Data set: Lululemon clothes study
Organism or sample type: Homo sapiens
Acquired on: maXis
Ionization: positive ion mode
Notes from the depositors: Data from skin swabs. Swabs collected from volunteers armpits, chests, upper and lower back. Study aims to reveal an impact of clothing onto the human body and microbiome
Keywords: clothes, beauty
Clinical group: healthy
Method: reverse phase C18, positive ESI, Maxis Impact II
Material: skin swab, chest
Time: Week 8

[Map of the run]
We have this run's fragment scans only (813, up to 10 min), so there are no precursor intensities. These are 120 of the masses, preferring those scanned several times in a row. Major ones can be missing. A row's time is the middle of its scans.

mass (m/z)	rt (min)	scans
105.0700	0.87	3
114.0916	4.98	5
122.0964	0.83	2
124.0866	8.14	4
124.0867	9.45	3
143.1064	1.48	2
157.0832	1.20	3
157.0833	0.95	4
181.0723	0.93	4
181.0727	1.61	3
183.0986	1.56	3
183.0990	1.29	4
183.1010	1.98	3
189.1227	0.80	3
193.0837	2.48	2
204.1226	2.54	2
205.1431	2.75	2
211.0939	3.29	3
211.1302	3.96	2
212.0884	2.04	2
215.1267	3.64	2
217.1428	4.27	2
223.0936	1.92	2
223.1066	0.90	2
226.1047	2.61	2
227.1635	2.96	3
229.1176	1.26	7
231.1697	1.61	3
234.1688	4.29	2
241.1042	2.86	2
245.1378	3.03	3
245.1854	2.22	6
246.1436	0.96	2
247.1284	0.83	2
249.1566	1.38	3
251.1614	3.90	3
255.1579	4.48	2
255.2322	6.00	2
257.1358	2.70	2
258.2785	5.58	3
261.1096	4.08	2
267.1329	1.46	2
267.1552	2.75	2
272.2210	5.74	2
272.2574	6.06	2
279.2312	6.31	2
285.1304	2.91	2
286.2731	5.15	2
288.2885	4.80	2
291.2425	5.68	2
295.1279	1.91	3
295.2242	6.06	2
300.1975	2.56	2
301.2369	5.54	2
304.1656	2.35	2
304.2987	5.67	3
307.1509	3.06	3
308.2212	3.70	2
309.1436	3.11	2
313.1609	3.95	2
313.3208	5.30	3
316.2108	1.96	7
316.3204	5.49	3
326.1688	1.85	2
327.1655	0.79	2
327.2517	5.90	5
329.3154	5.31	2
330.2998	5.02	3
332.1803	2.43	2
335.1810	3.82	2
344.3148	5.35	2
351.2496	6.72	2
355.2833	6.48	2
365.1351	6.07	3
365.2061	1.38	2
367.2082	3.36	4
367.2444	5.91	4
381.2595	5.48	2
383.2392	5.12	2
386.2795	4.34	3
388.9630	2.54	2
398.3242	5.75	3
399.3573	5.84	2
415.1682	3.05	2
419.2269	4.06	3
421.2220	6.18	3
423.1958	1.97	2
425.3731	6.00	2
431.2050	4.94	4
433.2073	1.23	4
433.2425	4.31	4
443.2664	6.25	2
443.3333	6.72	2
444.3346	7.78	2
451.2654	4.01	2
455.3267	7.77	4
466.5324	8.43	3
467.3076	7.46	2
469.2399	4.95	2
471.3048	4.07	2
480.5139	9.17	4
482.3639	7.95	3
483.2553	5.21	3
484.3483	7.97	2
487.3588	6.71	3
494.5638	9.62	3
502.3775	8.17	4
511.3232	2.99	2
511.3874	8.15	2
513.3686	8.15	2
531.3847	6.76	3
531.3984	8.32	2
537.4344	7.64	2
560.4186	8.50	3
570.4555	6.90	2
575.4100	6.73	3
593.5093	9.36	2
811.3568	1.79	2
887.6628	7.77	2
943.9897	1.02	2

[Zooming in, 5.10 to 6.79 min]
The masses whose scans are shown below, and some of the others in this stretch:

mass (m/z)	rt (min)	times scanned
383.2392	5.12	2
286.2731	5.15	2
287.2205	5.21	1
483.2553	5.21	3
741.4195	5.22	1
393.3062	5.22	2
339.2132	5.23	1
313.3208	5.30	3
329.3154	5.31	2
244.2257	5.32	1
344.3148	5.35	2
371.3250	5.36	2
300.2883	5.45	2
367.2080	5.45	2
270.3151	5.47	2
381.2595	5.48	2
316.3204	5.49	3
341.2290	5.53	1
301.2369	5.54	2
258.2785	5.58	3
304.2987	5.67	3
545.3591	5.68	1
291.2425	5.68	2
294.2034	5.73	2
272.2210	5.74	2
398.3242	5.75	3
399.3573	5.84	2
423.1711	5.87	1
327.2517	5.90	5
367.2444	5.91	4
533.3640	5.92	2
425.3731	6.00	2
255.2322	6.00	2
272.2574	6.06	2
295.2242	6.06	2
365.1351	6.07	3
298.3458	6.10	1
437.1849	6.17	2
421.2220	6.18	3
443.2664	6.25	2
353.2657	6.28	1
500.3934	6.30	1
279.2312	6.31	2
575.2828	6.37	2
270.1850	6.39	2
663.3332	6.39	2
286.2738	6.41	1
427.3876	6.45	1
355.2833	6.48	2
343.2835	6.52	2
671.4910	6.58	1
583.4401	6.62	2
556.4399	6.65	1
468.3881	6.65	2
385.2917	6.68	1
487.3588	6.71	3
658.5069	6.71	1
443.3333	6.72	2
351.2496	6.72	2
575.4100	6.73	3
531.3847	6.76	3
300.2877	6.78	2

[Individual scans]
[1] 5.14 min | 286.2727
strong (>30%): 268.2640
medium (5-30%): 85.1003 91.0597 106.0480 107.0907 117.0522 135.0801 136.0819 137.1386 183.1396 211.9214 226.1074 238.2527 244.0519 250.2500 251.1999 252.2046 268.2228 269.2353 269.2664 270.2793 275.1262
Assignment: Composition C17H36NO2+; not identified further. Some main peaks are unassigned, so the spectrum may be mixed.

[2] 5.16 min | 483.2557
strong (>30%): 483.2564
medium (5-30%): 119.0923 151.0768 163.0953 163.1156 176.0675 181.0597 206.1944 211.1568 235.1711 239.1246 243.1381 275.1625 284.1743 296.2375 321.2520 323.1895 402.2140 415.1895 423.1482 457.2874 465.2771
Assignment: Composition C23H40NaO9+; not identified further. This ion alone may not settle the call.

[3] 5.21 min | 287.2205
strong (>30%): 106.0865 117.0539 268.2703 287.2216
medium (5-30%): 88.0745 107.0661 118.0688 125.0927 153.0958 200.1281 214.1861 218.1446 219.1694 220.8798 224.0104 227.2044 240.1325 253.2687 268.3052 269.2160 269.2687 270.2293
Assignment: Low-mass fragments fit 117.0539 C5H9O3+. Formula: undetermined. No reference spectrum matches.

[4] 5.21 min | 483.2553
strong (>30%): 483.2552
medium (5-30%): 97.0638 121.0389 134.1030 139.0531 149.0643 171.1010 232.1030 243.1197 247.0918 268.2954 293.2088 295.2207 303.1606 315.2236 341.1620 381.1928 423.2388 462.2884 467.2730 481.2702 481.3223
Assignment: Ion formula probably C23H40NaO9+. This ion alone may not settle the call.

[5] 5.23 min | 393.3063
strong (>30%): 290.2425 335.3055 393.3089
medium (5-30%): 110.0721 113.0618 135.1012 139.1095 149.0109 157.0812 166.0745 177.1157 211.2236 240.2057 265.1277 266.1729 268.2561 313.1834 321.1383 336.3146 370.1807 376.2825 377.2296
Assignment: Tentatively Myristamidopropyl betaine, CCCCCCCCCCCCCC(=O)NCCC[N+](C)(C)CC(=O)[O-] or a related isomer (C21H42N2O3, [M+Na]+). Confidence 0.67. Likely class: Carboxylic acids and derivatives. This scan alone may not settle the call.
Fragment ions:
- 135.1012 C6H15O3+
- 139.1095 C7H16NaO+
- 266.1729 C13H25NNaO3+ loss of C8H17N
- 290.2425 C17H33NNaO+ loss of C4H9NO2
- 376.2825 C21H39NNaO3+ loss of NH3
- 393.3089 precursor

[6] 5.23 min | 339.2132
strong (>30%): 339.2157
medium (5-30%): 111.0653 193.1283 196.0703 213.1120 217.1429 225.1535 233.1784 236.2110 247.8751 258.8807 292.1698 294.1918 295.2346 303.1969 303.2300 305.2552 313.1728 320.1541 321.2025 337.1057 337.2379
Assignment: Neutral losses: H2O to 321.2025, CH3NO to 294.1918. Formula: undetermined. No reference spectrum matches.

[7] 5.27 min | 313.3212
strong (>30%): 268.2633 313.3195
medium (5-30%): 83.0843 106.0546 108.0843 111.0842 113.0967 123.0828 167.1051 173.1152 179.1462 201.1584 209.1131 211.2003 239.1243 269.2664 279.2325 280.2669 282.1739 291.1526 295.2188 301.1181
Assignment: Ion formula probably C19H41N2O+. This scan alone may not settle the call.

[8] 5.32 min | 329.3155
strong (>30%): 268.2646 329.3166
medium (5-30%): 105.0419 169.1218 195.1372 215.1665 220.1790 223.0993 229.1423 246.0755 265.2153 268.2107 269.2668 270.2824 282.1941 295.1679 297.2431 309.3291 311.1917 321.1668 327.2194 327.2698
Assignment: Ion formula probably C19H41N2O2+. This scan alone may not settle the call. Some main peaks are unassigned, so the spectrum may be mixed.

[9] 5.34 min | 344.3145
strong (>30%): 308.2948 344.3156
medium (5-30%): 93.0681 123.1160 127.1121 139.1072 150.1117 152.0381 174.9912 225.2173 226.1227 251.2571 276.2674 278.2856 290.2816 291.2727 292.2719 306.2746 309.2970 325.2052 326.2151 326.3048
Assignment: Composition C20H42NO3+; not identified further. Confidence 0.97.
Fragment ions:
- 93.0681 C7H9+
- 123.1160 C9H15+
- 127.1121 C8H15O+
- 150.1117 C6H16NO3+ loss of C14H26
- 276.2674 C19H34N+
- 278.2856 C19H36N+
- 290.2816 C20H36N+ loss of 3 H2O
- 308.2948 C20H38NO+ loss of 2 H2O
- 326.3048 C20H40NO2+ loss of H2O
- 344.3156 precursor

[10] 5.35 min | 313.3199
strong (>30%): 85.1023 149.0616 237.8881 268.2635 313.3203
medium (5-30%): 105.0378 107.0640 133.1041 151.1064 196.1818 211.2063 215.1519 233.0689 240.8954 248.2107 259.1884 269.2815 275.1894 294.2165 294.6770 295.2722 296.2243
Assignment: Composition C19H41N2O+; not identified further. This scan alone may not settle the call. Some main peaks are unassigned, so the spectrum may be mixed.

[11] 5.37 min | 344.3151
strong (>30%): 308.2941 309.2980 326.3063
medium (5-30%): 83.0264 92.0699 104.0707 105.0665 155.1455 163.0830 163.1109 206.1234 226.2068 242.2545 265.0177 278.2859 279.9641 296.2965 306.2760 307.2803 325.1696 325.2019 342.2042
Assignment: Ion formula probably C20H42NO3+.

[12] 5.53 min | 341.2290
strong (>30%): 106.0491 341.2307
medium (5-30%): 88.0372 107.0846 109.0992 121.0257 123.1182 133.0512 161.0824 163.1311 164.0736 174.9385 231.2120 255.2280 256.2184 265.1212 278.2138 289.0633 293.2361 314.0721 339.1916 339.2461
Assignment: Neutral losses: C3H2O3 to 255.2280. Low-mass fragments fit 163.1311 C8H19O3+, 123.1182 C9H15+, 106.0491 C3H8NO3+. Formula: undetermined. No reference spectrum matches.

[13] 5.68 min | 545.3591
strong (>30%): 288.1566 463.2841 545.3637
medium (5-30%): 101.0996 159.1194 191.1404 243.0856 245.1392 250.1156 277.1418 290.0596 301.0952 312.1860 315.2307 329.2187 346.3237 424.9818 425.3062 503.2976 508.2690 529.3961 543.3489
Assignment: Ion formula probably C27H54NaO9+. This ion alone may not settle the call.

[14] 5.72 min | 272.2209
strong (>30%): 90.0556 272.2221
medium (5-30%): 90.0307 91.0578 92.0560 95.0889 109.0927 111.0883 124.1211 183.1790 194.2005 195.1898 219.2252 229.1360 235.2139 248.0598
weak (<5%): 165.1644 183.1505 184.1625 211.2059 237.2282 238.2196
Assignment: Ion C15H30NO3+, likely [M+H]+ of C15H29NO3; structure open. Confidence 0.95. Likely class: Carboxylic acids and derivatives.
Possible structures for C15H29NO3 [M+H]+ (probability):
- N-Dodecanoyl-N-methylglycine, CCCCCCCCCCCC(=O)N(C)CC(=O)O (9%)
- 2-(dodecanoylamino)propanoic acid, CCCCCCCCCCCC(=O)NC(C)C(=O)O (5%)
- other (86%)
Fragment ions:
- 90.0556 C3H8NO2+ loss of C12H22O
- 165.1644 C12H21+ loss of C3H9NO3
- 211.2059 C14H27O+ loss of CH3NO2
- 272.2221 precursor

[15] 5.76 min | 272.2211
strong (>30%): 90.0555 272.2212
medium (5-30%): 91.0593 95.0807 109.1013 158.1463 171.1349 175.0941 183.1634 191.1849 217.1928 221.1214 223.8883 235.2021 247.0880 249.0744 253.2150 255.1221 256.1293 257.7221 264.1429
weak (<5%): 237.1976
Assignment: Composition C15H30NO3+; not identified further. Confidence 0.95. Likely class: Carboxylic acids and derivatives.
Fragment ions:
- 90.0555 C3H8NO2+ loss of C12H22O
- 109.1013 C8H13+ loss of C7H17NO3
- 272.2212 precursor

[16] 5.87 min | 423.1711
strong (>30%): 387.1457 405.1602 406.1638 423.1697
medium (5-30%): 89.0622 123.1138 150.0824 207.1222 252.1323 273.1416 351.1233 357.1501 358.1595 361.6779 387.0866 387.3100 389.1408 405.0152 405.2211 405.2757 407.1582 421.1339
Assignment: Neutral losses: H2O to 405.1602. Formula: undetermined. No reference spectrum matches.

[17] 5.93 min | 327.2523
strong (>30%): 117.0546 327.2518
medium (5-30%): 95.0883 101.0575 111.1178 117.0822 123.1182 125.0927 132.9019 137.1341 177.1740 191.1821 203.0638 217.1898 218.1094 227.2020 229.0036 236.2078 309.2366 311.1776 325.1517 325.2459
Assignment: Ion formula probably C19H35O4+. Confidence 0.59.
Fragment ions:
- 111.1178 C8H15+
- 117.0546 C5H9O3+
- 123.1182 C9H15+
- 137.1341 C10H17+ loss of C9H18O4
- 227.2020 C14H27O2+ loss of C5H8O2
- 327.2518 precursor

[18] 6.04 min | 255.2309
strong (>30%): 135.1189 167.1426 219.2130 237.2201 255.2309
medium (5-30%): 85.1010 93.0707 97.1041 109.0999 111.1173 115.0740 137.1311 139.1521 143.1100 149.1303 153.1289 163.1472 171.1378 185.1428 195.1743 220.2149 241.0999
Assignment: Composition C16H31O2+; not identified further. Confidence 1.00.
Fragment ions:
- 85.1010 C6H13+ loss of C10H18O2
- 93.0707 C7H9+
- 109.0999 C8H13+ loss of C8H18O2
- 111.1173 C8H15+ loss of C8H16O2
- 115.0740 C6H11O2+ loss of C10H20
- 137.1311 C10H17+ loss of C6H14O2
- 153.1289 C10H17O+ loss of C6H14O
- 167.1426 C11H19O+ loss of C5H12O
- 171.1378 C10H19O2+ loss of C6H12
- 195.1743 C13H23O+ loss of C3H8O
- 219.2130 C16H27+ loss of 2 H2O
- 237.2201 C16H29O+ loss of H2O
- 255.2309 precursor

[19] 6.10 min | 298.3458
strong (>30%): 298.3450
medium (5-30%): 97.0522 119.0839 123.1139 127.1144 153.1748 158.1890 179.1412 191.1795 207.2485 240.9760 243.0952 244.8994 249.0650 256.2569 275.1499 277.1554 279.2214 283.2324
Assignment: Ion formula probably C20H44N+. Some main peaks are unassigned, so the spectrum may be mixed.

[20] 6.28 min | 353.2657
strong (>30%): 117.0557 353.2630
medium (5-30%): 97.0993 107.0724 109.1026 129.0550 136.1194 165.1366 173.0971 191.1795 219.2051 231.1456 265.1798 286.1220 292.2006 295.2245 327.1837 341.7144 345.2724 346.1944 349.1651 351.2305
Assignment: Low-mass fragments fit 109.1026 C8H13+. Candidate ion formulas, none certain: C21H37O4+ 0.12. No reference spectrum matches.

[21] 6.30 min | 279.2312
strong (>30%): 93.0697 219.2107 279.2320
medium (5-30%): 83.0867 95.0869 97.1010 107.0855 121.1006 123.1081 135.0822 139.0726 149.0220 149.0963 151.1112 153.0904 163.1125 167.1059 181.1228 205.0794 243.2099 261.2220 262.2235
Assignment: Composition C18H31O2+; not identified further. Confidence 0.99.
Fragment ions:
- 83.0867 C6H11+ loss of C12H20O2
- 93.0697 C7H9+ loss of C11H22O2
- 95.0869 C7H11+ loss of C11H20O2
- 97.1010 C7H13+ loss of C11H18O2
- 107.0855 C8H11+ loss of C10H20O2
- 121.1006 C9H13+ loss of C9H18O2
- 135.0822 C9H11O+ loss of C9H20O
- 149.0963 C10H13O+ loss of C8H18O
- 151.1112 C10H15O+ loss of C8H16O
- 153.0904 C9H13O2+ loss of C9H18
- 163.1125 C11H15O+ loss of C7H16O
- 167.1059 C10H15O2+ loss of C8H16
- 181.1228 C11H17O2+ loss of C7H14
- 219.2107 C16H27+ loss of C2H4O2
- 243.2099 C18H27+ loss of 2 H2O
- 261.2220 C18H29O+ loss of H2O
- 279.2320 precursor

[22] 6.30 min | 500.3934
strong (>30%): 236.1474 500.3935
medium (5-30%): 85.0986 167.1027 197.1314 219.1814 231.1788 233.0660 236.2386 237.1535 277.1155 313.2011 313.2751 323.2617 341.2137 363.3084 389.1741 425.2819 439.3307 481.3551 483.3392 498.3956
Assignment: Ion formula probably C28H54NO6+.

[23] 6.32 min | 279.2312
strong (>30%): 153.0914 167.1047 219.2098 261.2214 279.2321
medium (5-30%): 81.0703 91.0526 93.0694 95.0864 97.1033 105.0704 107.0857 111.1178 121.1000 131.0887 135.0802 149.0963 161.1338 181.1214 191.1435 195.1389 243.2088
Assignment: Composition C18H31O2+; not identified further. Confidence 1.00. Likely class: Fatty Acyls.
Fragment ions:
- 81.0703 C6H9+ loss of C12H22O2
- 91.0526 C7H7+ loss of C11H24O2
- 93.0694 C7H9+ loss of C11H22O2
- 95.0864 C7H11+ loss of C11H20O2
- 105.0704 C8H9+ loss of C10H22O2
- 107.0857 C8H11+ loss of C10H20O2
- 111.1178 C8H15+ loss of C10H16O2
- 121.1000 C9H13+ loss of C9H18O2
- 135.0802 C9H11O+ loss of C9H20O
- 149.0963 C10H13O+ loss of C8H18O
- 153.0914 C9H13O2+ loss of C9H18
- 161.1338 C12H17+ loss of C6H14O2
- 181.1214 C11H17O2+ loss of C7H14
- 191.1435 C13H19O+ loss of C5H12O
- 195.1389 C12H19O2+ loss of C6H12
- 219.2098 C16H27+ loss of C2H4O2
- 243.2088 C18H27+ loss of 2 H2O
- 261.2214 C18H29O+ loss of H2O
- 279.2321 precursor

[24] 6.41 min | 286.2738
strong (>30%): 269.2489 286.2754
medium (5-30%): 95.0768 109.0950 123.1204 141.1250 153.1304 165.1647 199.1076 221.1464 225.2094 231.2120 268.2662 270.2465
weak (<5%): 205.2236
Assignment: Ion formula probably C17H36NO2+.

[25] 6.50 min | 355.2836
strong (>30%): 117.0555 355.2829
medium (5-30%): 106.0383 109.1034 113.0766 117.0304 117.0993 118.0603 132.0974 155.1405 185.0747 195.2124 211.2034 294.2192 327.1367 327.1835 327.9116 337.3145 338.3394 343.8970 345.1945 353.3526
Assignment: Ion formula probably C21H39O4+. Some main peaks are unassigned, so the spectrum may be mixed.

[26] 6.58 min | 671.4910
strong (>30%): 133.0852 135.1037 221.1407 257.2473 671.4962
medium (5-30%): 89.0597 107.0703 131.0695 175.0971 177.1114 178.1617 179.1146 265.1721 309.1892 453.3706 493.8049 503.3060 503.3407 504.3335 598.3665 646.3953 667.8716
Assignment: Ion formula probably C34H71O12+. This scan alone may not settle the call. Confidence 0.73.
Possible structures for C34H70O12 [M+H]+ (probability):
- CCCCCCCCCCCCOCCOCCOCCOCCOCCOCCOCCOCCOCCOCCOCCO (24%)
- other (76%)
Fragment ions:
- 89.0597 C4H9O2+
- 107.0703 C4H11O3+
- 131.0695 C6H11O3+
- 133.0852 C6H13O3+
- 175.0971 C8H15O4+
- 177.1114 C8H17O4+
- 221.1407 C10H21O5+
- 257.2473 C16H33O2+
- 309.1892 C14H29O7+
- 503.3060 C22H47O12+ loss of C12H24
- 671.4962 precursor

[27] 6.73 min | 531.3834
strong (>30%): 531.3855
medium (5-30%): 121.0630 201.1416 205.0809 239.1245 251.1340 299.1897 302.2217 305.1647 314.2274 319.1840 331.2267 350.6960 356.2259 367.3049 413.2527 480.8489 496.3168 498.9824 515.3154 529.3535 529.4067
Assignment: Ion formula probably C27H56NaO8+. This ion alone may not settle the call.

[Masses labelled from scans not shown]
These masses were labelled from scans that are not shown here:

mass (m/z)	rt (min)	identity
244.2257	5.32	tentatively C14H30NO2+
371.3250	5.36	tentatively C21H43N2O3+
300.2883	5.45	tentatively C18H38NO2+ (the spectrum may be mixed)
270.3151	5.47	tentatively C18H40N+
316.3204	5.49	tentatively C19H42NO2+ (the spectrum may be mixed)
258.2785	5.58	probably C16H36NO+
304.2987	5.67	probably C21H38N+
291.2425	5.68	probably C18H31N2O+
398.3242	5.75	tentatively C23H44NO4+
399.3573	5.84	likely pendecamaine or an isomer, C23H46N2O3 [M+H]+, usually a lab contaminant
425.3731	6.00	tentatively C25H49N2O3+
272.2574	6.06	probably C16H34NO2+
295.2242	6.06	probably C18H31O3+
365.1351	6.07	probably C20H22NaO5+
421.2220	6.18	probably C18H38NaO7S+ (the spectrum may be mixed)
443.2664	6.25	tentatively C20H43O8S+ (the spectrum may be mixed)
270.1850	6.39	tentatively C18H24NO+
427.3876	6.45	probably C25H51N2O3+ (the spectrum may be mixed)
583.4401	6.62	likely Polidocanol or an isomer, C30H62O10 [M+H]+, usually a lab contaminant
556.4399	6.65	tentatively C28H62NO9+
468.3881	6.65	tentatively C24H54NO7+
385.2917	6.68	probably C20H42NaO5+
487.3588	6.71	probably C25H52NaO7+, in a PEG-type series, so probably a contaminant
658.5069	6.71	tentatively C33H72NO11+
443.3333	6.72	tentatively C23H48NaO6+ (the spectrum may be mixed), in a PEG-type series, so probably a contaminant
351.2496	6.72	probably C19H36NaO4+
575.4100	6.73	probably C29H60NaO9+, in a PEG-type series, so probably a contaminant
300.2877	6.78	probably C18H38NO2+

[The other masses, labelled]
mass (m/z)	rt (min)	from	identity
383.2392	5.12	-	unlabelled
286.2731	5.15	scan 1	probably C17H36NO2+ (the spectrum may be mixed)
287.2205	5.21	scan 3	unlabelled
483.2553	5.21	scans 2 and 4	probably C23H40NaO9+
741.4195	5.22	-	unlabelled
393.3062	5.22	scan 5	tentatively Myristamidopropyl betaine or an isomer, C21H42N2O3 [M+Na]+, usually a lab contaminant
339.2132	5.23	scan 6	unlabelled
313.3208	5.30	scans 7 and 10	tentatively C19H41N2O+
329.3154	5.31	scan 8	tentatively C19H41N2O2+ (the spectrum may be mixed)
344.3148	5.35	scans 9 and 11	C20H42NO3+
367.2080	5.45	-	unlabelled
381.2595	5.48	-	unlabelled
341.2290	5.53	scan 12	unlabelled
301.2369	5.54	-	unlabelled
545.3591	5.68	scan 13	tentatively C27H54NaO9+
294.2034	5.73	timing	probably [M+Na]+ of the molecule that gives 272.2210 (C15H29NO3)
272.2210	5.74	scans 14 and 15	probably C15H29NO3 [M+H]+
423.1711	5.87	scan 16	unlabelled
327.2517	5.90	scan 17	tentatively C19H35O4+
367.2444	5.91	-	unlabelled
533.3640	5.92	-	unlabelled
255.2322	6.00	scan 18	C16H31O2+
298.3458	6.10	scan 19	tentatively C20H44N+ (the spectrum may be mixed)
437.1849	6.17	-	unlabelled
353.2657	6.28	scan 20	unlabelled
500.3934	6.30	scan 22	tentatively C28H54NO6+
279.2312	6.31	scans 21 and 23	C18H31O2+
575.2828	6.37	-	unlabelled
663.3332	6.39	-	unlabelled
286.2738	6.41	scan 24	tentatively C17H36NO2+
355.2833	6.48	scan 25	tentatively C21H39O4+ (the spectrum may be mixed)
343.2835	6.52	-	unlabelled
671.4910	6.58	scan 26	tentatively C34H71O12+
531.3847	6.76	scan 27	tentatively C27H56NaO8+, in a PEG-type series, so probably a contaminant

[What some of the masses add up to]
- At 5.74 min, 2 masses probably come from one molecule, C15H29NO3: 272.2210 [M+H]+ and 294.2034 [M+Na]+.